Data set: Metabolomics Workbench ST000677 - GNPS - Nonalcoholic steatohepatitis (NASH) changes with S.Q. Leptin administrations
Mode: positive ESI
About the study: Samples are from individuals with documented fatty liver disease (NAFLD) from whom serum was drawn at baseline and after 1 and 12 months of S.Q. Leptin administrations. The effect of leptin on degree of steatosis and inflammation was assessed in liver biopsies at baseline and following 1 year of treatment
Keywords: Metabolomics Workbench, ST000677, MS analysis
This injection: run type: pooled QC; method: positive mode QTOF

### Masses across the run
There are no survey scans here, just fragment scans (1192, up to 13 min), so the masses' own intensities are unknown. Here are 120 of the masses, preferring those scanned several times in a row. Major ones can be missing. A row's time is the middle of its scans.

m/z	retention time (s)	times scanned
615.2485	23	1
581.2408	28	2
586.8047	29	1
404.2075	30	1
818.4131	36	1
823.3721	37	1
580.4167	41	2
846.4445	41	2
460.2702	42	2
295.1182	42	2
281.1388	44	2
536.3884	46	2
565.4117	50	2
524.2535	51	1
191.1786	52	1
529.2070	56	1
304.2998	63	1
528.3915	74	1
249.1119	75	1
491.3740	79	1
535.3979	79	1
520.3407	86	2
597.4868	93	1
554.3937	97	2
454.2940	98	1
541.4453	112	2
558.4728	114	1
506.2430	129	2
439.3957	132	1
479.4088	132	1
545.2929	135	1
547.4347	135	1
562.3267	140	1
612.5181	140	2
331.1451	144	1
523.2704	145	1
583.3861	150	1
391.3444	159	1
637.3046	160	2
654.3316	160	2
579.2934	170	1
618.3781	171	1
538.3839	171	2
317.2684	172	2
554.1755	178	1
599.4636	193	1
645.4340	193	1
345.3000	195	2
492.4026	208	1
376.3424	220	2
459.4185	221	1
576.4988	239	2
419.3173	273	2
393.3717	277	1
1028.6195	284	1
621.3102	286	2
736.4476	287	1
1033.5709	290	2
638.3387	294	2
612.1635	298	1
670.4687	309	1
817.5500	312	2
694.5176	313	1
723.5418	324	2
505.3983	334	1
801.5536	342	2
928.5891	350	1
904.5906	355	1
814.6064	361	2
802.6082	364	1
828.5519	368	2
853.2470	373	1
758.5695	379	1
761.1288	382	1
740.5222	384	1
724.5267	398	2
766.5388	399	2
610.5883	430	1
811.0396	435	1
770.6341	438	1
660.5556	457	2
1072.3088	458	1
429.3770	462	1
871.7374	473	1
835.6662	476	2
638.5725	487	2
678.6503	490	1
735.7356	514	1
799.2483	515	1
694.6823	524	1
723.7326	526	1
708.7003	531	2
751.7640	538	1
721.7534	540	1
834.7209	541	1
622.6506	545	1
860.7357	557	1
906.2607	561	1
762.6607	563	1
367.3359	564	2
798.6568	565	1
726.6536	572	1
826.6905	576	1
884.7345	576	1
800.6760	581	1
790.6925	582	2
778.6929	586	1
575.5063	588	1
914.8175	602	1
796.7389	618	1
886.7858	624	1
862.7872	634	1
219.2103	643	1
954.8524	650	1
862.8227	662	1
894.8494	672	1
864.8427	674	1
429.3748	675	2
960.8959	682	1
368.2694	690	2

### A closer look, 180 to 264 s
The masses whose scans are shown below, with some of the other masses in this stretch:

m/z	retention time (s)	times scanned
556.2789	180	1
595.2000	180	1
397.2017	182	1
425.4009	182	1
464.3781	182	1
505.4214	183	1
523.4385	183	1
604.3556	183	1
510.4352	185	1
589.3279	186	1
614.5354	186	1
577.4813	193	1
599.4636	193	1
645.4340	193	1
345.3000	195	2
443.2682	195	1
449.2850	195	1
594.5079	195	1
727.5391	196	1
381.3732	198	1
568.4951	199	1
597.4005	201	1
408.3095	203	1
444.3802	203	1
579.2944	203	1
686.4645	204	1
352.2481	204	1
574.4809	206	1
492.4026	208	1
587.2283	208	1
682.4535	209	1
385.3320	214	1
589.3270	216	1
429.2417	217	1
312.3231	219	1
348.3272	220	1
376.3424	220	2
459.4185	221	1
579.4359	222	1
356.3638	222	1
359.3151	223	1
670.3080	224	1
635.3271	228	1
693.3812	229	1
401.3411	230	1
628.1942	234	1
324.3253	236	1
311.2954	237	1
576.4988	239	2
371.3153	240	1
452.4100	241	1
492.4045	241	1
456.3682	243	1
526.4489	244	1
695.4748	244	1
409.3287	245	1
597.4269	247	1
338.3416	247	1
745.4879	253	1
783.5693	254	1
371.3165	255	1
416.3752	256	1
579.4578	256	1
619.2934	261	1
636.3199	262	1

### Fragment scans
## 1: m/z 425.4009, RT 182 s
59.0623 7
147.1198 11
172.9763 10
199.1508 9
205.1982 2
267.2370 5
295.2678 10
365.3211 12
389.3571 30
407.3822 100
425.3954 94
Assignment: Best ion formula, uncertain: C27H53O3+. This ion alone may not settle the call.

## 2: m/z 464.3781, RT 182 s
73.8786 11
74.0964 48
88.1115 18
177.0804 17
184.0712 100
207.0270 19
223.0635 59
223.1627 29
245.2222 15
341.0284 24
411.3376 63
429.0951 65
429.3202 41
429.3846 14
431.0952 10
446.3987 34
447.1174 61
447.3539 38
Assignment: Low-mass fragments fit 88.1115 C5H14N+, 74.0964 C4H12N+.

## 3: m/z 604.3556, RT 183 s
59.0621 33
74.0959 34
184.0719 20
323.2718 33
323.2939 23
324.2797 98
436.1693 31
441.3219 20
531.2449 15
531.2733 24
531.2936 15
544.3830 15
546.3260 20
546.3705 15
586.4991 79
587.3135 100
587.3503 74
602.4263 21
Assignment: Low-mass fragments fit 74.0959 C4H12N+.

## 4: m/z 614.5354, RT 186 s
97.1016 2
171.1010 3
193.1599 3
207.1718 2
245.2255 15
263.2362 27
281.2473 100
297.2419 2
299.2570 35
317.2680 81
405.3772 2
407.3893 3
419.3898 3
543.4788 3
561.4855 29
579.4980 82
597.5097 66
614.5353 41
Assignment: Assigned product ions: 579.4980 C36H67O5+, 317.2680 C18H37O4+, 281.2473 C18H33O2+. Likely formula C36H68O6 ([M+NH4]+, ion C36H72NO6+).

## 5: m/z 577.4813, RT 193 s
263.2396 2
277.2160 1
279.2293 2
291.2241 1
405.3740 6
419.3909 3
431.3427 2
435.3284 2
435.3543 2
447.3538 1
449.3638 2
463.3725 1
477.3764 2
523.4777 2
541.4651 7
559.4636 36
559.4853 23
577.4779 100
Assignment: Best ion formula, uncertain: C36H65O5+. A better scan would help confirm this.

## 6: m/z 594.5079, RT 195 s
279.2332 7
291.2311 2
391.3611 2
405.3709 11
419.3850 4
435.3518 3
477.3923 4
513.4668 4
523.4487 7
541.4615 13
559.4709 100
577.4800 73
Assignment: Mass differences fit NH3 to 577.4800, H2O + NH3 to 559.4709. Assigned product ions: 577.4800 C36H65O5+, 559.4709 C36H63O4+, 541.4615 C36H61O3+, 405.3709 C27H49O2+. Likely formula C36H64O5 ([M+NH4]+, ion C36H68NO5+).

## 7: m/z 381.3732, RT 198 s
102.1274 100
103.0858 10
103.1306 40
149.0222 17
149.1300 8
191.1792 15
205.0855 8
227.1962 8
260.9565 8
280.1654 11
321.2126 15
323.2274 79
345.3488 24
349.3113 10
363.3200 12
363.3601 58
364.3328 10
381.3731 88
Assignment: Mass differences fit H2O to 363.3601. Assigned ions: 363.3601 C25H47O+, 191.1792 C14H23+. Best ion formula, uncertain: C25H49O2+.

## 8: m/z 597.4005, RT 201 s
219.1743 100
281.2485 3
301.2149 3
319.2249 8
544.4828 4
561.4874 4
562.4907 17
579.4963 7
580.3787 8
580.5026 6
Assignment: Candidate ion formulas, none certain: C33H57O9+, score 0.46.

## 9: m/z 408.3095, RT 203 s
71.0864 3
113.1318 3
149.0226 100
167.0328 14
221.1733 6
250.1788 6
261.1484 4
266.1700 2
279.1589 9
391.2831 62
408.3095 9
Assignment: Mass differences fit NH3 to 391.2831. Assigned product ions: 391.2831 C24H39O4+, 279.1589 C16H23O4+, 167.0328 C8H7O4+, 149.0226 C8H5O3+. Likely formula C24H38O4 ([M+NH4]+, ion C24H42NO4+). Likely class: Benzene and substituted derivatives.

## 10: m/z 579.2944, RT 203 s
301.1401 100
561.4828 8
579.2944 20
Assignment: Composition C32H44NaO8+; not identified further.

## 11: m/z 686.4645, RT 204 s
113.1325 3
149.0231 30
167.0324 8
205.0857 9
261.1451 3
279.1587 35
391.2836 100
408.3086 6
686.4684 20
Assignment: Best ion formula, uncertain: C40H64NO8+. This ion alone may not settle the call.

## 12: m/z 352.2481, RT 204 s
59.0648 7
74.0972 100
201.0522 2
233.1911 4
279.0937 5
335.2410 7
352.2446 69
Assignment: Low-mass fragments fit 74.0972 C4H12N+. Candidate ion formulas, none certain: C20H34NO4+, score 0.56.

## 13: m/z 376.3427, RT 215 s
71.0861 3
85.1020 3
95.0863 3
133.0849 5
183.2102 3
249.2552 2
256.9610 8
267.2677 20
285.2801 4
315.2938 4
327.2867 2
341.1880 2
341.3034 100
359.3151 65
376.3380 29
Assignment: Assigned product ions: 359.3151 C21H43O4+, 341.3034 C21H41O3+, 267.2677 C18H35O+. Likely formula C21H42O4 ([M+NH4]+, ion C21H46NO4+). Likely class: Glycerolipids.

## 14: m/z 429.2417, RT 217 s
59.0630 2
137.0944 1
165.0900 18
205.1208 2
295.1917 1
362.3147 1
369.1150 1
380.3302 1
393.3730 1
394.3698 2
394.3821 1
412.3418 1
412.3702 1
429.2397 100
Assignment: Candidate ion formulas, none certain: C24H34ClN4O+, score 0.26.

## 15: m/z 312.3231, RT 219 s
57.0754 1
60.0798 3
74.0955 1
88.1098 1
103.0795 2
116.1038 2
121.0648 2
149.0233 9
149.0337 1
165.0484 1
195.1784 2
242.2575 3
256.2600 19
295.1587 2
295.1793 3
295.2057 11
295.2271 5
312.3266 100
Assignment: Mass differences fit C4H8 to 256.2600. Low-mass fragments fit 74.0955 C4H12N+, 60.0798 C3H10N+.

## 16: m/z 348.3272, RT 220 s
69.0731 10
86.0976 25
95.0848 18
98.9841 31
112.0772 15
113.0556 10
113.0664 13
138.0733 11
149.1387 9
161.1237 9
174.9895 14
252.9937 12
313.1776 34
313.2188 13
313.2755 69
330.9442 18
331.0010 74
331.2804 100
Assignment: Low-mass fragments fit 95.0848 C7H11+.

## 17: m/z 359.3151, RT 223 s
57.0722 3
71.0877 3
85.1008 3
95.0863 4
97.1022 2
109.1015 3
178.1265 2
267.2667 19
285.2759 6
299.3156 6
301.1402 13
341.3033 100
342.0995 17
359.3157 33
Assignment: Elutes with scan 13, and together they fit one molecule, C21H42O4, as [M+NH4]+ there and [M+H]+ here. Mass differences fit H2O to 341.3033. A weak lead: MG 18:0, C21H42O4, [M+H]+. A better scan would help confirm this.

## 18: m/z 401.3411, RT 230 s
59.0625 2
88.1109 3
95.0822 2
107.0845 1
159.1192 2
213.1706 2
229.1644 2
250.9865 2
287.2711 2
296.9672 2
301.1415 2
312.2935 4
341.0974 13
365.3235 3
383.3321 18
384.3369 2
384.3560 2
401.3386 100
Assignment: Assigned product ions: 383.3321 C27H43O+, 107.0845 C8H11+. Likely formula C27H44O2 ([M+H]+, ion C27H45O2+).

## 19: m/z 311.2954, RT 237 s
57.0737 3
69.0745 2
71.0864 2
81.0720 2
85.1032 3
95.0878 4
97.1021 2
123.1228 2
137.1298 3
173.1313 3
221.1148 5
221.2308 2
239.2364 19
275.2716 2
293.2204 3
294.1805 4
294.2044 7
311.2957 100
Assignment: Best ion formula, uncertain: C20H39O2+. A better scan would help confirm this.

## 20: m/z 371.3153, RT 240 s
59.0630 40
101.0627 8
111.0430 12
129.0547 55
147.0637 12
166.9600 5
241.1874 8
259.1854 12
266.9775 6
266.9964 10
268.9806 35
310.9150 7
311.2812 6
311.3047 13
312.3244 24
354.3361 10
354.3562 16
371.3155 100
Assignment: Peaks explained: 129.0547 C6H9O3+, 111.0430 C6H7O2+. Best ion formula, uncertain: C22H43O4+.

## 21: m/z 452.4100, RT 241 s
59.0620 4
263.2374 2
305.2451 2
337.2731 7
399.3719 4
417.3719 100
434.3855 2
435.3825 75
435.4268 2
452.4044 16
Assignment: Mass differences fit NH3 to 435.3825, H2O + NH3 to 417.3719. Fragment formulas: 435.3825 C28H51O3+, 417.3719 C28H49O2+. Likely formula C28H50O3 ([M+NH4]+, ion C28H54NO3+).
Ranked candidates for C28H50O3 [M+NH4]+: 15-(5-nonylfuran-2-yl)pentadecanoic acid, CCCCCCCCCc1ccc(CCCCCCCCCCCCCCC(=O)O)o1 0.40 | other 0.60

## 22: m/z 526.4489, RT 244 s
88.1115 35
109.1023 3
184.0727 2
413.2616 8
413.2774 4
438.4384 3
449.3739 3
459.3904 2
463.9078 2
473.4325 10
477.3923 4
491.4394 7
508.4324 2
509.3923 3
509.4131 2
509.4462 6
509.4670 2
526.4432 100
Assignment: Low-mass fragments fit 88.1115 C5H14N+. Candidate ion formulas, none certain: C31H60NO5+, score 0.16.

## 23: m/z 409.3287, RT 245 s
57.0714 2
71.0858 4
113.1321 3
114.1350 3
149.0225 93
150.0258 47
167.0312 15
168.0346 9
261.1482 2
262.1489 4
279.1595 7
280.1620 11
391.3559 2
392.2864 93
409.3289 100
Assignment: Composition C23H46NaO4+; not identified further. This ion alone may not settle the call.

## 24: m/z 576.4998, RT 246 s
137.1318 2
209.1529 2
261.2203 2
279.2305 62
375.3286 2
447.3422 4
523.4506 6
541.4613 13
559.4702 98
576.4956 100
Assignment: Peaks explained: 559.4702 C36H63O4+, 541.4613 C36H61O3+, 523.4506 C36H59O2+, 279.2305 C18H31O2+. Likely formula C36H62O4 ([M+NH4]+, ion C36H66NO4+). Likely class: Fatty Acyls.

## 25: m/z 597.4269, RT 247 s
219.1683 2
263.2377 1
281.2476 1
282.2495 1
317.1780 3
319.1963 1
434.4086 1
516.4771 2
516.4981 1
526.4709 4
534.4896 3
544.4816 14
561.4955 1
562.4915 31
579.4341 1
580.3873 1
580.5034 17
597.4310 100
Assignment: Best ion formula, uncertain: C36H62KO4+. This ion alone may not settle the call.

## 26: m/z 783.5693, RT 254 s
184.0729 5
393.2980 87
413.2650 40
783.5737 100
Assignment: Likely formula C46H80O8 ([M+Na]+, ion C46H80NaO8+).

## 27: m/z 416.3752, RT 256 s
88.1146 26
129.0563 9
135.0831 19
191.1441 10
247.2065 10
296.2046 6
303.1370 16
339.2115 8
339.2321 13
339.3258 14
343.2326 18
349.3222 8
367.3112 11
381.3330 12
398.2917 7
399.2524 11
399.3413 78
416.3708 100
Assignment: Best ion formula, uncertain: C24H50NO4+. A better scan would help confirm this.

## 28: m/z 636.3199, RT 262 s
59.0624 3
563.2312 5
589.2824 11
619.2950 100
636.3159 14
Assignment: No annotation.

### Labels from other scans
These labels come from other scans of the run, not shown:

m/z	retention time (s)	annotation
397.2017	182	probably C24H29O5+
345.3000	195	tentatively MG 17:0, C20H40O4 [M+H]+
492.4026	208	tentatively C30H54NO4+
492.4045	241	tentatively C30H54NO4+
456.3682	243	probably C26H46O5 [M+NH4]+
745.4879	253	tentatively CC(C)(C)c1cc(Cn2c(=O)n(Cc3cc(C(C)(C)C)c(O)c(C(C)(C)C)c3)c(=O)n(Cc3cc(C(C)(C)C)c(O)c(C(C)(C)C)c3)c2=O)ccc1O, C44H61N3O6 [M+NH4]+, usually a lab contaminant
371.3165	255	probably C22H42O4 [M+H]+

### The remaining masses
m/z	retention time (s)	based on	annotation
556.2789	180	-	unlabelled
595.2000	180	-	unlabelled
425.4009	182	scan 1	tentatively C27H53O3+
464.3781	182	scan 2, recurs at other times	unlabelled (perhaps background, or a peak's tail)
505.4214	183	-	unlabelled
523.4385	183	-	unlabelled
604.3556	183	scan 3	unlabelled
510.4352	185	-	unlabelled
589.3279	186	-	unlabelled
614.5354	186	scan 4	probably C36H68O6 [M+NH4]+
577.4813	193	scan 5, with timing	probably [M+H]+ of the molecule that gives 594.5079 (C36H64O5)
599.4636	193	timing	probably [M+Na]+ of the molecule that gives 594.5079 (C36H64O5)
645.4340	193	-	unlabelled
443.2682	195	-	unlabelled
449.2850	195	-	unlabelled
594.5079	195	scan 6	probably C36H64O5 [M+NH4]+
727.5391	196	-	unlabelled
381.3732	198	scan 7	tentatively C25H49O2+
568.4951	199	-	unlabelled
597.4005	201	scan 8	unlabelled
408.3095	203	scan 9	probably C24H38O4 [M+NH4]+
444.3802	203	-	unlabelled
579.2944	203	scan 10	C32H44NaO8+
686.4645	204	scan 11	tentatively C40H64NO8+
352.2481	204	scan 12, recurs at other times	unlabelled (perhaps background, or a peak's tail)
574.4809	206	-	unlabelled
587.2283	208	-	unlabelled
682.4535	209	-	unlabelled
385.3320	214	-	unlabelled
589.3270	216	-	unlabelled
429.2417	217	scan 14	unlabelled
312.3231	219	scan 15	unlabelled
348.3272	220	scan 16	unlabelled
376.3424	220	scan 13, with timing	probably [M+NH4]+ of the molecule that gives 359.3151 (tentatively MG 18:0)
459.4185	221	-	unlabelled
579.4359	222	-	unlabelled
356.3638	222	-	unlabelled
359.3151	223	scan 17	tentatively MG 18:0, C21H42O4 [M+H]+
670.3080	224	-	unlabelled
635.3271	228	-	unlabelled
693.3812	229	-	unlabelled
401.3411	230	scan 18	probably C27H44O2 [M+H]+
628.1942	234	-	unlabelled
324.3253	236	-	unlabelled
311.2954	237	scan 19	tentatively C20H39O2+
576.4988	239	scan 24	probably C36H62O4 [M+NH4]+
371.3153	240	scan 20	tentatively C22H43O4+
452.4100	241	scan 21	probably C28H50O3 [M+NH4]+
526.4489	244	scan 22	unlabelled
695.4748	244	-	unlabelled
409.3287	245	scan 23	probably C23H46NaO4+
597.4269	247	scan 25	tentatively C36H62KO4+
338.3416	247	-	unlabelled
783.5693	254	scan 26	probably C46H80O8 [M+Na]+
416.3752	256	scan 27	tentatively C24H50NO4+
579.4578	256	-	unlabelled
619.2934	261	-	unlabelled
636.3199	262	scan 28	unlabelled

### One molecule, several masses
- At 195 s, 3 masses probably come from one molecule, C36H64O5: 594.5079 [M+NH4]+, 577.4813 [M+H]+ and 599.4636 [M+Na]+.
- At 223 s, 2 masses probably come from one molecule, tentatively MG 18:0 (C21H42O4): 359.3151 [M+H]+ and 376.3424 [M+NH4]+.